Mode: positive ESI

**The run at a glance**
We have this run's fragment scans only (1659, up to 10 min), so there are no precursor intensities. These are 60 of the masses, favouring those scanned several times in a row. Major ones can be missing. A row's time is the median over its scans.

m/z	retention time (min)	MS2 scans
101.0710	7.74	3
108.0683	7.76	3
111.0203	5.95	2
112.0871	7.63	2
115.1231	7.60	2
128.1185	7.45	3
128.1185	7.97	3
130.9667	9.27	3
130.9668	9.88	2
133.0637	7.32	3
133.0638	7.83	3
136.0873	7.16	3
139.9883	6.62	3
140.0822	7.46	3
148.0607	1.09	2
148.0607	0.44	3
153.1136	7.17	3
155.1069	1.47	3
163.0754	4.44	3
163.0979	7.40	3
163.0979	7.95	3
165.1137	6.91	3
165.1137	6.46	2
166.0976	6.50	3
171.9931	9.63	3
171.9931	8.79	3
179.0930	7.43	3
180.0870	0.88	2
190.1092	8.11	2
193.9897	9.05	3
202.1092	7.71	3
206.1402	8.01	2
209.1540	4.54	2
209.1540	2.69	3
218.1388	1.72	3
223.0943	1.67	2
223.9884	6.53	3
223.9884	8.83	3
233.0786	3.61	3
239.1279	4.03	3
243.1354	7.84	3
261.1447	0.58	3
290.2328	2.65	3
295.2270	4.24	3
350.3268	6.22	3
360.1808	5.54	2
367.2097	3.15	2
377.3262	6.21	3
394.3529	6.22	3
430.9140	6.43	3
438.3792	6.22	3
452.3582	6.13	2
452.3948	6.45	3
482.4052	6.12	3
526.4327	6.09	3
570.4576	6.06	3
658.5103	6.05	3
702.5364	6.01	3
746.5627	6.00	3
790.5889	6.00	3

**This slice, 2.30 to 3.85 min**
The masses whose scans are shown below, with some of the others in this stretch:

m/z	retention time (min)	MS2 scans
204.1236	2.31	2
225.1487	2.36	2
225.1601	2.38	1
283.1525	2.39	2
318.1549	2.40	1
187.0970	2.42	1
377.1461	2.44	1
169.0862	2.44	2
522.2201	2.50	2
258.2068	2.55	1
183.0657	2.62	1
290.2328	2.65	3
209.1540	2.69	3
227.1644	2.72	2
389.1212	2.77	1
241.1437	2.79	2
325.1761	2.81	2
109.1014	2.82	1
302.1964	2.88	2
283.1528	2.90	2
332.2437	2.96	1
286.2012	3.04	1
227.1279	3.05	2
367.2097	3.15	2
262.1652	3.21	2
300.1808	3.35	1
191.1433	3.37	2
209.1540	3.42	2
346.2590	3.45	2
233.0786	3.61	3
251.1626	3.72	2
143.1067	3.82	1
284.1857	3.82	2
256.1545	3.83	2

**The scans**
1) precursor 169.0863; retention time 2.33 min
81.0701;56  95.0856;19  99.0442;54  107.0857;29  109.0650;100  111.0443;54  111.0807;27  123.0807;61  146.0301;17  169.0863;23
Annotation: Ion C9H13O3+, likely [M+H]+ of C9H12O3; structure open.
Candidates for C9H12O3 [M+H]+, with the chance of each:
- 3-methyl-2-(3-oxobutyl)-2H-furan-5-one, CC(=O)CCC1OC(=O)C=C1C: 0.06
- 2-(3-oxobutyl)cyclopentane-1,3-dione, CC(=O)CCC1C(=O)CCC1=O: 0.04
- Epoxyoxophorone, CC1(C)CC(=O)C2OC2(C)C1=O: 0.03
- other: 0.87
Peak formulas, by exact mass:
- 169.0863 precursor
- 123.0807 C8H11O+ (loss of CH2O2)
- 111.0807 C7H11O+ (loss of C2H2O2)
- 111.0443 C6H7O2+ (loss of C3H6O)
- 109.0650 C7H9O+ (loss of C2H4O2)
- 107.0857 C8H11+ (loss of CH2O3)
- 99.0442 C5H7O2+ (loss of C4H6O)
- 95.0856 C7H11+ (loss of C2H2O3)
- 81.0701 C6H9+ (loss of C3H4O3)

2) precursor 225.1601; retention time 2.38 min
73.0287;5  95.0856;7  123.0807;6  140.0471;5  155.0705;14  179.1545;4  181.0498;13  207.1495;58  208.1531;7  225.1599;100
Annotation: Ion C12H21N2O2+, likely [M+H]+ of C12H20N2O2; structure open.
Peak formulas, by exact mass:
- 225.1599 precursor
- 207.1495 C12H19N2O+ (loss of H2O)
- 179.1545 C11H19N2+ (loss of CH2O2)
- 123.0807 C8H11O+
- 95.0856 C7H11+
- 73.0287 C3H5O2+

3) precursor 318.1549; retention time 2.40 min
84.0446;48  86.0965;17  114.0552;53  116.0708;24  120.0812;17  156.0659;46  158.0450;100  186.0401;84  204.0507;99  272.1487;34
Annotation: Ion C14H24NO7+, likely [M+H]+ of C14H23NO7; structure open. Class: Carboxylic acids and derivatives.
Peak formulas, by exact mass:
- 204.0507 C7H10NO6+
- 186.0401 C7H8NO5+
- 158.0450 C6H8NO4+
- 156.0659 C7H10NO3+
- 120.0812 C8H10N+
- 116.0708 C5H10NO2+
- 114.0552 C5H8NO2+
- 86.0965 C5H12N+
- 84.0446 C4H6NO+

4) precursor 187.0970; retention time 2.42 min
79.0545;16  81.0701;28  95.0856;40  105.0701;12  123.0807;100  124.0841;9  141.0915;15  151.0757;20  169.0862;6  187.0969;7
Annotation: Composition C9H15O4+; not identified further.
Peak formulas, by exact mass:
- 187.0969 precursor
- 169.0862 C9H13O3+ (loss of H2O)
- 151.0757 C9H11O2+ (loss of 2 H2O)
- 141.0915 C8H13O2+ (loss of CH2O2)
- 123.0807 C8H11O+ (loss of CH2O2 + H2O)
- 105.0701 C8H9+
- 95.0856 C7H11+ (loss of C2H4O4)
- 81.0701 C6H9+
- 79.0545 C6H7+

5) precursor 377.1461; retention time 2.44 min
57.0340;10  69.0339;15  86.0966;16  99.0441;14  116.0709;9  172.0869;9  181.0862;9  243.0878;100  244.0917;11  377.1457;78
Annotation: Formula C17H20N4O6, ion [M+H]+. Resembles Riboflavin (Cc1cc2nc3c(O)nc(=O)nc-3n(CC(O)C(O)C(O)CO)c2cc1C) but not peak for peak; possibly an isomer. Belongs to Pteridines and derivatives.
Peak formulas, by exact mass:
- 377.1457 precursor
- 243.0878 C12H11N4O2+
- 172.0869 C10H10N3+
- 99.0441 C5H7O2+
- 69.0339 C4H5O+
- 57.0340 C3H5O+

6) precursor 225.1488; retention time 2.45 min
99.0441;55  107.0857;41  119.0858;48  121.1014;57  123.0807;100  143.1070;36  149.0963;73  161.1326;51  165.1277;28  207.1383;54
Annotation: Composition C13H21O3+; not identified further.
Peak formulas, by exact mass:
- 207.1383 C13H19O2+ (loss of H2O)
- 165.1277 C11H17O+ (loss of C2H4O2)
- 161.1326 C12H17+ (loss of CH2O2 + H2O)
- 149.0963 C10H13O+ (loss of C3H8O2)
- 143.1070 C8H15O2+ (loss of C5H6O)
- 123.0807 C8H11O+
- 121.1014 C9H13+
- 119.0858 C9H11+
- 107.0857 C8H11+
- 99.0441 C5H7O2+

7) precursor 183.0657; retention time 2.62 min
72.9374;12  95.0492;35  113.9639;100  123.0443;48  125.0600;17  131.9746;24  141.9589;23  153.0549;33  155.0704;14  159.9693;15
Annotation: Ion C9H11O4+, likely [M+H]+ of C9H10O4; structure open. Much of the strong signal is not assigned to this ion.

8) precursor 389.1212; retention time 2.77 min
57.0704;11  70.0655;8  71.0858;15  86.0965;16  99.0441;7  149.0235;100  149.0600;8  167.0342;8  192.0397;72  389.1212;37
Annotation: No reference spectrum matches. No confident formula. Fragments with one fitting formula: 99.0441 C5H7O2+, 86.0965 C5H12N+, 71.0858 C5H11+, 70.0655 C4H8N+, 57.0704 C4H9+.

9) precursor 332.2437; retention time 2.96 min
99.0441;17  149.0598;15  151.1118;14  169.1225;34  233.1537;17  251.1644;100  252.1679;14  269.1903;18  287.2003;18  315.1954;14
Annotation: Ion C17H34NO5+, likely [M+NH4]+ of C17H30O5; structure open.
Candidates for C17H30O5 [M+NH4]+, with the chance of each:
- CCOC(=O)C=C(C)CCC(O)C1(C)CCC(C(C)(C)O)O1: 0.10
- other: 0.90
Peak formulas, by exact mass:
- 251.1644 C15H23O3+
- 233.1537 C15H21O2+
- 169.1225 C10H17O2+
- 151.1118 C10H15O+
- 149.0598 C9H9O2+
- 99.0441 C5H7O2+

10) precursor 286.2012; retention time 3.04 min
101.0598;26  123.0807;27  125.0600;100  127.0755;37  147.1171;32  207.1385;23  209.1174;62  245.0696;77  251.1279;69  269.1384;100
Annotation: Best ion formula, uncertain: C15H28NO4+. This scan alone may not settle the call.
Peak formulas, by exact mass:
- 209.1174 C12H17O3+
- 207.1385 C13H19O2+
- 147.1171 C11H15+
- 127.0755 C7H11O2+
- 125.0600 C7H9O2+
- 123.0807 C8H11O+
- 101.0598 C5H9O2+

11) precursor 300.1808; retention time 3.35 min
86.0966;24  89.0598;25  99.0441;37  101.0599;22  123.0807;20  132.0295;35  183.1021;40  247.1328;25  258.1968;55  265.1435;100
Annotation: Composition C15H26NO5+; not identified further. This scan alone may not settle the call.
Peak formulas, by exact mass:
- 265.1435 C15H21O4+ (loss of H2O + NH3)
- 247.1328 C15H19O3+ (loss of 2 H2O + NH3)
- 183.1021 C10H15O3+
- 123.0807 C8H11O+
- 101.0599 C5H9O2+
- 99.0441 C5H7O2+
- 89.0598 C4H9O2+

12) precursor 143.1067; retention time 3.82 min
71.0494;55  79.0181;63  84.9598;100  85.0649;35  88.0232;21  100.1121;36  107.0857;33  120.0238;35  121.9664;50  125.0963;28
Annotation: Best ion formula, uncertain: C8H15O2+. Much of the strong signal is not assigned to this ion.

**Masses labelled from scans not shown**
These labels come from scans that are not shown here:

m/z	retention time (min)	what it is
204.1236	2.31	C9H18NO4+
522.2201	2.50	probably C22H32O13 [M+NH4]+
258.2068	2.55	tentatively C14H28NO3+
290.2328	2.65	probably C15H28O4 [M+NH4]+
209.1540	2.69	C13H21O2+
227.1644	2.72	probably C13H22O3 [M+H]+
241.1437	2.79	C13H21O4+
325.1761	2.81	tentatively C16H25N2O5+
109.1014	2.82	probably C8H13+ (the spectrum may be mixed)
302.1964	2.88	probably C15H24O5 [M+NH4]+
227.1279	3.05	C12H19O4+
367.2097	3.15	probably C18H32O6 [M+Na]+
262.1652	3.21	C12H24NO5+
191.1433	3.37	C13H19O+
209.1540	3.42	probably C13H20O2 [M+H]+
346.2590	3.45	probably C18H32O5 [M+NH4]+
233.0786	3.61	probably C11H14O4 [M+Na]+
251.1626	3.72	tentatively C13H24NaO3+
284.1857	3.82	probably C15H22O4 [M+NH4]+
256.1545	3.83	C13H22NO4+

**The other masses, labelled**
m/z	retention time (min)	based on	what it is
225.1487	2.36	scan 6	C13H21O3+
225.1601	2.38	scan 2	probably C12H20N2O2 [M+H]+
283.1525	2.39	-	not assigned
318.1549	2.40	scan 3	probably C14H23NO7 [M+H]+
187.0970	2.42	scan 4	C9H15O4+
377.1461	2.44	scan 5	tentatively Riboflavin or an isomer, C17H20N4O6 [M+H]+
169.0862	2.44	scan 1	probably C9H12O3 [M+H]+
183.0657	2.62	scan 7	probably C9H10O4 [M+H]+ (the spectrum may be mixed)
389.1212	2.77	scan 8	not assigned
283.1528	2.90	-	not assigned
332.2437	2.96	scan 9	probably C17H30O5 [M+NH4]+
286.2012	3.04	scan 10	tentatively C15H28NO4+
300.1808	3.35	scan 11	probably C15H26NO5+
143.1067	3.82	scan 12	tentatively C8H15O2+ (the spectrum may be mixed)